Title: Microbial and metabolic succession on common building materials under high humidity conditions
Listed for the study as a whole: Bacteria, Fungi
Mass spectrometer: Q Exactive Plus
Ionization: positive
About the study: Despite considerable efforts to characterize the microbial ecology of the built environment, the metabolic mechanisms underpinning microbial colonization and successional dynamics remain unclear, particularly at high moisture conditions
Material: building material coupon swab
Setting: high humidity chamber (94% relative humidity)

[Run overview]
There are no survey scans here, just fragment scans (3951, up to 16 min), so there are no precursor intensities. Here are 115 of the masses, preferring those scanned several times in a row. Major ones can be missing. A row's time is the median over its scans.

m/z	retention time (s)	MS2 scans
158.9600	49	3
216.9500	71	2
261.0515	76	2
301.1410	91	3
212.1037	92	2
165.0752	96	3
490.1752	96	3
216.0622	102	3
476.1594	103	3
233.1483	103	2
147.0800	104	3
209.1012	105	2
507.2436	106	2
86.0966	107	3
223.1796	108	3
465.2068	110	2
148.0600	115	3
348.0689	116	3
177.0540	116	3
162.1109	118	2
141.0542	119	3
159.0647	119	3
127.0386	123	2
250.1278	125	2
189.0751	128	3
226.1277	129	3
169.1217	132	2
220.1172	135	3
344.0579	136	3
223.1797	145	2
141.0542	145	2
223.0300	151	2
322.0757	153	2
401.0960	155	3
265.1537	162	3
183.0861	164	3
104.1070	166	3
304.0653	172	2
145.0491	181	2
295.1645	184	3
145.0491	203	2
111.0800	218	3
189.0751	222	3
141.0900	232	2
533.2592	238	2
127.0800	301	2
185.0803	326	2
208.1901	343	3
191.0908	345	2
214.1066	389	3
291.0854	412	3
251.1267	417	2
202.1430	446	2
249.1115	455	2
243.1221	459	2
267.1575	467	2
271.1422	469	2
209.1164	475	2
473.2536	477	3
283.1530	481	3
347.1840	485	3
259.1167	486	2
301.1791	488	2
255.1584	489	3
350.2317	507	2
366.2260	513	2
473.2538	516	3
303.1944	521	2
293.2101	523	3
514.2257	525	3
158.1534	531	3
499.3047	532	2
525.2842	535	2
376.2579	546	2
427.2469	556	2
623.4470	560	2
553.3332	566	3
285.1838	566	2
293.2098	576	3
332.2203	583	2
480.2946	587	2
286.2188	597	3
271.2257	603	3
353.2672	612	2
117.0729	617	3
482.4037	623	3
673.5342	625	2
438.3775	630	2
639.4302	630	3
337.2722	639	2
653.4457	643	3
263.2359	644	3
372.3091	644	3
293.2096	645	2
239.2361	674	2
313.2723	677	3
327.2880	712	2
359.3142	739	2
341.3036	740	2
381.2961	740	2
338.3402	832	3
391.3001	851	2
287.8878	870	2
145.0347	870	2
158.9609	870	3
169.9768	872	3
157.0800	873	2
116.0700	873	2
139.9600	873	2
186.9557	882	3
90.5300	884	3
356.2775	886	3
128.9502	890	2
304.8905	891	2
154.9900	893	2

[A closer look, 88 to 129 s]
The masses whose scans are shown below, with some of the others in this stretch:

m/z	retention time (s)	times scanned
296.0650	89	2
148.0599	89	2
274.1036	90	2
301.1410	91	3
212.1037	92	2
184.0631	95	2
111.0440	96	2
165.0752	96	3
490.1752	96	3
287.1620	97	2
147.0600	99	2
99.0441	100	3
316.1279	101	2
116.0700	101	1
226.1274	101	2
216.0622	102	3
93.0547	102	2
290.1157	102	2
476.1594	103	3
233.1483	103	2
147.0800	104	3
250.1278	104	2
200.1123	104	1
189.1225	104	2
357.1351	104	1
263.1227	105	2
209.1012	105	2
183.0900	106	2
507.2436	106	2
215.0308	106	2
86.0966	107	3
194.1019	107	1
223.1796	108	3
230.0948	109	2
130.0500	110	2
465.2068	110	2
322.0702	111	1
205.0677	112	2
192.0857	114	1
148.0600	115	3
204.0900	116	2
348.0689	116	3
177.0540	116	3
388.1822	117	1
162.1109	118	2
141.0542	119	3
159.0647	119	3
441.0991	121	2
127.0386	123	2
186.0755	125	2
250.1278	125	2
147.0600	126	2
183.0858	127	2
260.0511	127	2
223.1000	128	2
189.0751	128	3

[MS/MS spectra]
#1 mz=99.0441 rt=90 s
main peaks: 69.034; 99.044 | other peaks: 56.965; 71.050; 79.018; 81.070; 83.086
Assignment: Tentative composition C5H7O2+. May be an in-source fragment. (p = 0.62).
Fragment ions:
- 69.034 = C4H5O+ (CH2O lost)
- 71.050 = C4H7O+ (CO lost)
- 99.044 = C5H7O2+ precursor

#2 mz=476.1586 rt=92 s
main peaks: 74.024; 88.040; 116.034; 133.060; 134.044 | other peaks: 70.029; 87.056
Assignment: Low-mass fragments fit 116.034 C4H6NO3+, 88.040 C3H6NO2+, 87.056 C3H7N2O+, 74.024 C2H4NO2+. Formula candidates: C29H22N3O4+, score 0.46; C21H26N5O6S+, score 0.08. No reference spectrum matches.

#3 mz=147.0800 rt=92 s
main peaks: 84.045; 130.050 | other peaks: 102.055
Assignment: No formula scored well. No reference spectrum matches.

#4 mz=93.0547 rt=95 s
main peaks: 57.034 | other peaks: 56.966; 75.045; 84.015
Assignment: The ion is C3H9O3+. Another ion of the same compound would help confirm this. (p = 0.97).
Fragment ions:
- 57.034 = C3H5O+ (2 H2O lost)
- 75.045 = C3H7O2+ (H2O lost)

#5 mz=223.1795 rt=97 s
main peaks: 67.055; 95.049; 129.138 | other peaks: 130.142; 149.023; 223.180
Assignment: Likely formula C13H22N2O ([M+H]+, ion C13H23N2O+). (p = 0.99).
Fragment ions:
- 67.055 = C5H7+
- 95.049 = C6H7O+
- 129.138 = C7H17N2+ (C6H6O lost)
- 223.180 = C13H23N2O+ precursor
Ranked candidates for C13H22N2O [M+H]+:
- Nigragillin, CC=CC=CC(=O)N1CC(C)N(C)CC1C: 0.28
- 1-(2,4,6-trimethylpiperazin-1-yl)hexa-2,4-dien-1-one, CC=CC=CC(=O)N1C(C)CN(C)CC1C: 0.10
- other: 0.62

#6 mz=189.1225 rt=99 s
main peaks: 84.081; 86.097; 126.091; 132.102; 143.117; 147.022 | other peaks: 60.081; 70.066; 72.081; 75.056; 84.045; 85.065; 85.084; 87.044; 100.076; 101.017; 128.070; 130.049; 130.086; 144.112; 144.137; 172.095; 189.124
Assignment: [M+H]+ of C8H16N2O3; a weak lead is Gly-Ile, CCC(C)C(NC(=O)CN)C(=O)O or something close to it. (p = 0.55).
Fragment ions:
- 60.081 = C3H10N+
- 70.066 = C4H8N+
- 72.081 = C4H10N+
- 75.056 = C2H7N2O+
- 84.045 = C4H6NO+
- 84.081 = C5H10N+
- 85.065 = C5H9O+
- 86.097 = C5H12N+
- 87.044 = C4H7O2+
- 100.076 = C5H10NO+ (C3H7NO2 lost)
- 126.091 = C7H12NO+ (CH5NO2 lost)
- 128.070 = C6H10NO2+ (C2H7NO lost)
- 130.049 = C5H8NO3+ (C3H9N lost)
- 130.086 = C6H12NO2+ (C2H5NO lost)
- 132.102 = C6H14NO2+ (C2H3NO lost)
- 143.117 = C7H15N2O+ (CH2O2 lost)
- 189.124 = C8H17N2O3+ precursor

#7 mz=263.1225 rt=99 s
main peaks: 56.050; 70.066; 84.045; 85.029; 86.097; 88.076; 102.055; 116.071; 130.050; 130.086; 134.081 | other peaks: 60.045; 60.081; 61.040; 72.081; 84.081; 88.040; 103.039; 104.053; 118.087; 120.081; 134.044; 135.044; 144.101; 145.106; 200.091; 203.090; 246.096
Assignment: Likely formula C10H18N2O6 ([M+H]+, ion C10H19N2O6+). (p = 0.95).
Fragment ions:
- 56.050 = C3H6N+
- 60.045 = C2H6NO+
- 60.081 = C3H10N+
- 70.066 = C4H8N+
- 72.081 = C4H10N+
- 84.045 = C4H6NO+
- 84.081 = C5H10N+
- 85.029 = C4H5O2+
- 86.097 = C5H12N+
- 88.040 = C3H6NO2+
- 88.076 = C4H10NO+
- 102.055 = C4H8NO2+
- 103.039 = C4H7O3+
- 116.071 = C5H10NO2+
- 118.087 = C5H12NO2+
- 120.081 = C8H10N+
- 130.050 = C5H8NO3+
- 130.086 = C6H12NO2+
- 134.044 = C4H8NO4+
- 134.081 = C5H12NO3+
- 135.044 = C8H7O2+
- 144.101 = C7H14NO2+
- 200.091 = C9H14NO4+ (CH5NO2 lost)
- 246.096 = C10H16NO6+ (NH3 lost)
Ranked candidates for C10H18N2O6 [M+H]+:
- COCCC(NC(=O)CCC(N)C(=O)O)C(=O)O (in silico): 0.21
- other: 0.79

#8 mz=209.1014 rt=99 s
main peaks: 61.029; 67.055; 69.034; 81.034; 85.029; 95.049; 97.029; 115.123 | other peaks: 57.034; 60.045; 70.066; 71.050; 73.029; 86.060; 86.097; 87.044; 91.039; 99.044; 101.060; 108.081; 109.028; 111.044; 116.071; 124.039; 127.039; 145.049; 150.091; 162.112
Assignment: Low-mass fragments fit 124.039 C6H6NO2+, 116.071 C5H10NO2+, 101.060 C5H9O2+, 95.049 C6H7O+, 91.039 C3H7O3+, 87.044 C4H7O2+, 86.097 C5H12N+, 86.060 C4H8NO+, 81.034 C5H5O+, 73.029 C3H5O2+, 71.050 C4H7O+, 70.066 C4H8N+, 69.034 C4H5O+, 67.055 C5H7+, 60.045 C2H6NO+, 57.034 C3H5O+. No formula scored well. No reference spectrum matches.

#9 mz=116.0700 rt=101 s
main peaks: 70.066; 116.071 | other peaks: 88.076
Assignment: The ion is C5H10NO2+. May be an in-source fragment. (p = 1.00).
Fragment ions:
- 70.066 = C4H8N+ (CH2O2 lost)
- 88.076 = C4H10NO+ (CO lost)
- 116.071 = C5H10NO2+ precursor

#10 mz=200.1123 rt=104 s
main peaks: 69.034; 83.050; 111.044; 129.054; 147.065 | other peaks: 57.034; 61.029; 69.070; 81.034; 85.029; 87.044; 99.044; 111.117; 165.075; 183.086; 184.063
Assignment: Level 3: C6H14O6 | [M+NH4]+ | Mannitol or isomer | OC(C(O)CO)C(O)C(O)CO.
Fragment ions:
- 57.034 = C3H5O+
- 61.029 = C2H5O2+
- 69.034 = C4H5O+
- 81.034 = C5H5O+
- 83.050 = C5H7O+
- 85.029 = C4H5O2+
- 87.044 = C4H7O2+
- 99.044 = C5H7O2+
- 111.044 = C6H7O2+
- 129.054 = C6H9O3+
- 147.065 = C6H11O4+ (2 H2O + NH3 lost)
- 165.075 = C6H13O5+ (H2O + NH3 lost)
- 183.086 = C6H15O6+ (NH3 lost)

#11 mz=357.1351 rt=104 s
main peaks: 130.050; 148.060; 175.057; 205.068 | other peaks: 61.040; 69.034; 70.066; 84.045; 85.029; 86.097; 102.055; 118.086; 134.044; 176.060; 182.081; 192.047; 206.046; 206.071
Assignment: Low-mass fragments fit 130.050 C5H8NO3+, 118.086 C5H12NO2+, 102.055 C4H8NO2+, 86.097 C5H12N+, 85.029 C4H5O2+, 84.045 C4H6NO+, 69.034 C4H5O+. No formula scored well. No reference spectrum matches.

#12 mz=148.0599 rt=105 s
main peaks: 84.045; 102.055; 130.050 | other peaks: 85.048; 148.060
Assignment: glutamic acid, C5H9NO4, [M+H]+, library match (level 2). SMILES NC(CCC(=O)O)C(=O)O.
Fragment ions:
- 84.045 = C4H6NO+ (CH2O2 + H2O lost)
- 102.055 = C4H8NO2+ (CH2O2 lost)
- 130.050 = C5H8NO3+ (H2O lost)
- 148.060 = C5H10NO4+ precursor

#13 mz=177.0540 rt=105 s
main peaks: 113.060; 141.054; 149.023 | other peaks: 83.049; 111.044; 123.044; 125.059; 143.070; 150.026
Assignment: The ion is C10H9O3+. (p = 0.99).
Fragment ions:
- 111.044 = C6H7O2+ (C4H2O lost)
- 123.044 = C7H7O2+ (C3H2O lost)
- 149.023 = C8H5O3+ (C2H4 lost)

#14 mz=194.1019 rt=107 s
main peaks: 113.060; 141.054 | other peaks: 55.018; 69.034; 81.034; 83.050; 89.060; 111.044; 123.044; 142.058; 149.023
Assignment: Likely formula C7H12O5 ([M+NH4]+, ion C7H16NO5+). (p = 0.99).
Fragment ions:
- 55.018 = C3H3O+
- 69.034 = C4H5O+
- 81.034 = C5H5O+
- 83.050 = C5H7O+
- 89.060 = C4H9O2+
- 111.044 = C6H7O2+
- 113.060 = C6H9O2+
- 123.044 = C7H7O2+
- 141.054 = C7H9O3+ (2 H2O + NH3 lost)

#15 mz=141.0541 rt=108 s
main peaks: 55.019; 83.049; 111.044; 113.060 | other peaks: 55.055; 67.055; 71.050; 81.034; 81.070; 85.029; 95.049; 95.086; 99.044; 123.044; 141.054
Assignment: The ion is C7H9O3+. (p = 1.00).
Fragment ions:
- 55.019 = C3H3O+ (C4H6O2 lost)
- 55.055 = C4H7+ (C3H2O3 lost)
- 67.055 = C5H7+ (C2H2O3 lost)
- 71.050 = C4H7O+ (C3H2O2 lost)
- 81.034 = C5H5O+ (C2H4O2 lost)
- 83.049 = C5H7O+ (C2H2O2 lost)
- 85.029 = C4H5O2+ (C3H4O lost)
- 95.049 = C6H7O+ (CH2O2 lost)
- 99.044 = C5H7O2+ (C2H2O lost)
- 111.044 = C6H7O2+ (CH2O lost)
- 113.060 = C6H9O2+ (CO lost)
- 123.044 = C7H7O2+ (H2O lost)
- 141.054 = C7H9O3+ precursor

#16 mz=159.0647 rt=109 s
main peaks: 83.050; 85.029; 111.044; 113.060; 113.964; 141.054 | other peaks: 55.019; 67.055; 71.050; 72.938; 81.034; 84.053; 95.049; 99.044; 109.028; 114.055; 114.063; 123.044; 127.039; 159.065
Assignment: Likely formula C7H10O4 ([M+H]+, ion C7H11O4+). (p = 0.96).
Fragment ions:
- 55.019 = C3H3O+
- 67.055 = C5H7+ (C2H4O4 lost)
- 71.050 = C4H7O+ (C3H4O3 lost)
- 81.034 = C5H5O+ (C2H6O3 lost)
- 83.050 = C5H7O+ (C2H4O3 lost)
- 85.029 = C4H5O2+ (C3H6O2 lost)
- 95.049 = C6H7O+ (CH2O2 + H2O lost)
- 99.044 = C5H7O2+ (C2H4O2 lost)
- 109.028 = C6H5O2+
- 111.044 = C6H7O2+ (CH4O2 lost)
- 113.060 = C6H9O2+ (CH2O2 lost)
- 123.044 = C7H7O2+ (2 H2O lost)
- 127.039 = C6H7O3+ (CH4O lost)
- 141.054 = C7H9O3+ (H2O lost)
- 159.065 = C7H11O4+ precursor

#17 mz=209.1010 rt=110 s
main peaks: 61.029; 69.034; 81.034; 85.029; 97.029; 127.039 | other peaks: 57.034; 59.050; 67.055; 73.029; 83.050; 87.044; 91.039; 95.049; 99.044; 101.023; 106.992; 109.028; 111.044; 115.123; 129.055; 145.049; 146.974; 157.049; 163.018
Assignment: Likely formula C8H16O6 ([M+H]+, ion C8H17O6+). (p = 0.95).
Fragment ions:
- 57.034 = C3H5O+
- 59.050 = C3H7O+
- 61.029 = C2H5O2+
- 67.055 = C5H7+
- 69.034 = C4H5O+
- 73.029 = C3H5O2+
- 81.034 = C5H5O+
- 83.050 = C5H7O+
- 85.029 = C4H5O2+
- 87.044 = C4H7O2+
- 91.039 = C3H7O3+
- 95.049 = C6H7O+
- 97.029 = C5H5O2+
- 99.044 = C5H7O2+
- 101.023 = C4H5O3+
- 109.028 = C6H5O2+
- 111.044 = C6H7O2+
- 127.039 = C6H7O3+
- 129.055 = C6H9O3+
- 145.049 = C6H9O4+
- 157.049 = C7H9O4+
Ranked candidates for C8H16O6 [M+H]+:
- Eleutheroside C, CCOC1OC(CO)C(O)C(O)C1O: 0.35
- other: 0.65

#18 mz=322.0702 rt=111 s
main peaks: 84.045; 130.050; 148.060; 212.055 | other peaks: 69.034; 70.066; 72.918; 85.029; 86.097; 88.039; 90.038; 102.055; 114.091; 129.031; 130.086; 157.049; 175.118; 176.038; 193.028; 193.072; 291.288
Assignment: Low-mass fragments fit 148.060 C5H10NO4+, 130.086 C6H12NO2+, 130.050 C5H8NO3+, 114.091 C6H12NO+, 102.055 C4H8NO2+, 88.039 C3H6NO2+, 86.097 C5H12N+, 85.029 C4H5O2+, 84.045 C4H6NO+, 69.034 C4H5O+. No formula scored well. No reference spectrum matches.

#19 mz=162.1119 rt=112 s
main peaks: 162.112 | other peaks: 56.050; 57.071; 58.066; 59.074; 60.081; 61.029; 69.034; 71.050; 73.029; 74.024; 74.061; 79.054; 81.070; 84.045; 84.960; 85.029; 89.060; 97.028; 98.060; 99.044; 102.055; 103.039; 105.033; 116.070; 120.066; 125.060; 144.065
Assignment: The ion is C7H16NO3+. (p = 1.00).
Fragment ions:
- 56.050 = C3H6N+
- 57.071 = C4H9+
- 58.066 = C3H8N+
- 60.081 = C3H10N+
- 61.029 = C2H5O2+
- 69.034 = C4H5O+
- 71.050 = C4H7O+ (C3H9NO2 lost)
- 73.029 = C3H5O2+ (C4H11NO lost)
- 74.024 = C2H4NO2+ (C5H12O lost)
- 74.061 = C3H8NO+ (C4H8O2 lost)
- 79.054 = C6H7+
- 81.070 = C6H9+
- 84.045 = C4H6NO+
- 85.029 = C4H5O2+
- 89.060 = C4H9O2+ (C3H7NO lost)
- 98.060 = C5H8NO+
- 99.044 = C5H7O2+
- 102.055 = C4H8NO2+ (C3H8O lost)
- 103.039 = C4H7O3+ (C3H9N lost)
- 116.070 = C5H10NO2+ (C2H6O lost)
- 120.066 = C4H10NO3+ (C3H6 lost)
- 162.112 = C7H16NO3+ precursor

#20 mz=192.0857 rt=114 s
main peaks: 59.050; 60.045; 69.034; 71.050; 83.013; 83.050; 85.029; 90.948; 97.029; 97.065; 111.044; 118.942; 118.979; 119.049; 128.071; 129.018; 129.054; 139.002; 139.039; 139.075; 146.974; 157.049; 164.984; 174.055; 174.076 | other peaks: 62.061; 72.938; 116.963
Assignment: The ion is C7H14NO5+. (p = 0.98).
Fragment ions:
- 59.050 = C3H7O+
- 60.045 = C2H6NO+
- 62.061 = C2H8NO+
- 69.034 = C4H5O+
- 71.050 = C4H7O+
- 83.013 = C4H3O2+
- 83.050 = C5H7O+
- 85.029 = C4H5O2+
- 97.029 = C5H5O2+
- 97.065 = C6H9O+ (CH5NO4 lost)
- 111.044 = C6H7O2+
- 128.071 = C6H10NO2+ (CH2O2 + H2O lost)
- 129.018 = C5H5O4+
- 129.054 = C6H9O3+ (CH5NO2 lost)
- 139.039 = C7H7O3+ (2 H2O + NH3 lost)
- 157.049 = C7H9O4+ (H2O + NH3 lost)
- 174.076 = C7H12NO4+ (H2O lost)
Ranked candidates for C7H10O5 [M+NH4]+:
- shikimic acid, O=C(O)C1=CC(O)C(O)C(O)C1: 0.10
- 4,7-dihydroxy-3,3a,4,5,7,7a-hexahydrofuro[2,3-c]pyran-2-one, O=C1CC2C(O)COC(O)C2O1: 0.06
- other: 0.84

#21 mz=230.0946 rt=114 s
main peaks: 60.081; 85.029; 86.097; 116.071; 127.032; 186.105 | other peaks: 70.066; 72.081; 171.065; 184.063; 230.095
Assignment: The ion is C9H16N3O2S+. (p = 1.00).
Fragment ions:
- 60.081 = C3H10N+
- 70.066 = C4H8N+
- 72.081 = C4H10N+
- 85.029 = C4H5O2+
- 86.097 = C5H12N+
- 116.071 = C5H10NO2+
- 127.032 = C5H7N2S+
- 186.105 = C8H16N3S+ (CO2 lost)
- 230.095 = C9H16N3O2S+ precursor

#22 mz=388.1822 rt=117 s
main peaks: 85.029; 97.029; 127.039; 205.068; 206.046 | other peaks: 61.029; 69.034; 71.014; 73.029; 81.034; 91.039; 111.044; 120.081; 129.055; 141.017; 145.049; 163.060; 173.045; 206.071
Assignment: Low-mass fragments fit 129.055 C6H9O3+, 127.039 C6H7O3+, 120.081 C8H10N+, 97.029 C5H5O2+, 91.039 C3H7O3+, 85.029 C4H5O2+, 73.029 C3H5O2+, 69.034 C4H5O+, 61.029 C2H5O2+. No formula scored well. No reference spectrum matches.

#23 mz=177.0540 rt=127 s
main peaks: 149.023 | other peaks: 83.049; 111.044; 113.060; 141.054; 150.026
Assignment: The ion is C10H9O3+. (p = 0.99).
Fragment ions:
- 111.044 = C6H7O2+ (C4H2O lost)
- 149.023 = C8H5O3+ (C2H4 lost)

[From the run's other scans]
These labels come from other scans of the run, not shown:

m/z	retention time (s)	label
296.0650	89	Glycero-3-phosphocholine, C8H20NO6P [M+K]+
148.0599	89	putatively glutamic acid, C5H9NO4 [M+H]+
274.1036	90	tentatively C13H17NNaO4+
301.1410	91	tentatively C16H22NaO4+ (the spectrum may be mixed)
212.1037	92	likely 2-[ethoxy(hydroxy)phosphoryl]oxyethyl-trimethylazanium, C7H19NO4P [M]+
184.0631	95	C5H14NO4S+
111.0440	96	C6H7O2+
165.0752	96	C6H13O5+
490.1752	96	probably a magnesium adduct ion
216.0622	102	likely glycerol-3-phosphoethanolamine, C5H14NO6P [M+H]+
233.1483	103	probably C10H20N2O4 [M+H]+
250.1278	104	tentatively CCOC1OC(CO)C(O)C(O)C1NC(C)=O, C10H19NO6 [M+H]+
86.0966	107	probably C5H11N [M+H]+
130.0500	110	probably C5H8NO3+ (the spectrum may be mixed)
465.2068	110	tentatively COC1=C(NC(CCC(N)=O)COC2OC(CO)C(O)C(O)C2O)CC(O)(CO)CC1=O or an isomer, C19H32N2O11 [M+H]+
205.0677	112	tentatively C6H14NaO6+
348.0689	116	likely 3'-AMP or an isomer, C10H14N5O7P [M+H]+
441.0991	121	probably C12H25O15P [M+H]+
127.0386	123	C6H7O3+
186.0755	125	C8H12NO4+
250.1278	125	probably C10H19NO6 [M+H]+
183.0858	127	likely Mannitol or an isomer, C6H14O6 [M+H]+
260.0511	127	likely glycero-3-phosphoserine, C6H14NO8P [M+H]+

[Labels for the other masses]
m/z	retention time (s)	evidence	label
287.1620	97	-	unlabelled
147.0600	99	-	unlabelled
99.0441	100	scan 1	tentatively C5H7O2+
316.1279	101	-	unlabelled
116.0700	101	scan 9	C5H10NO2+
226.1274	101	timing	probably [M+NH4]+ of the molecule that gives 209.1012 (C8H16O6)
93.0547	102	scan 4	probably C3H9O3+
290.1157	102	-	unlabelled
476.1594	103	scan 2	unlabelled
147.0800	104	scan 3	unlabelled
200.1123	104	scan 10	tentatively Mannitol or an isomer, C6H14O6 [M+NH4]+
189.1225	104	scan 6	tentatively Gly-Ile or an isomer, C8H16N2O3 [M+H]+
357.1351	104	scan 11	unlabelled
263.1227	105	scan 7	probably C10H18N2O6 [M+H]+
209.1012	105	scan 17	probably C8H16O6 [M+H]+
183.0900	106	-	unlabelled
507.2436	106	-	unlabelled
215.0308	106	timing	probably [M+K]+ of the molecule that gives 194.1019 (C7H12O5)
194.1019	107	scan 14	probably C7H12O5 [M+NH4]+
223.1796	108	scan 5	probably C13H22N2O [M+H]+
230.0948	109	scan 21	C9H16N3O2S+
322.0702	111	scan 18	unlabelled
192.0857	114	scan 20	C7H14NO5+
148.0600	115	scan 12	putatively glutamic acid, C5H9NO4 [M+H]+
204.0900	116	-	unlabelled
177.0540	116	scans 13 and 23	C10H9O3+
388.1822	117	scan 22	unlabelled
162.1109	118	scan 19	C7H16NO3+
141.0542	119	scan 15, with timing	probably [M+H-H2O]+ of the molecule that gives 159.0647 (C7H10O4)
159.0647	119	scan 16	probably C7H10O4 [M+H]+
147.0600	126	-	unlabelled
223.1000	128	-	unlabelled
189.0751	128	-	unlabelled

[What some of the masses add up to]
- At 105 s, 2 masses probably come from one molecule, C8H16O6: 209.1012 [M+H]+ and 226.1274 [M+NH4]+.
- At 107 s, 2 masses probably come from one molecule, C7H12O5: 194.1019 [M+NH4]+ and 215.0308 [M+K]+.
- At 119 s, 2 masses probably come from one molecule, C7H10O4: 159.0647 [M+H]+ and 141.0542 [M+H-H2O]+.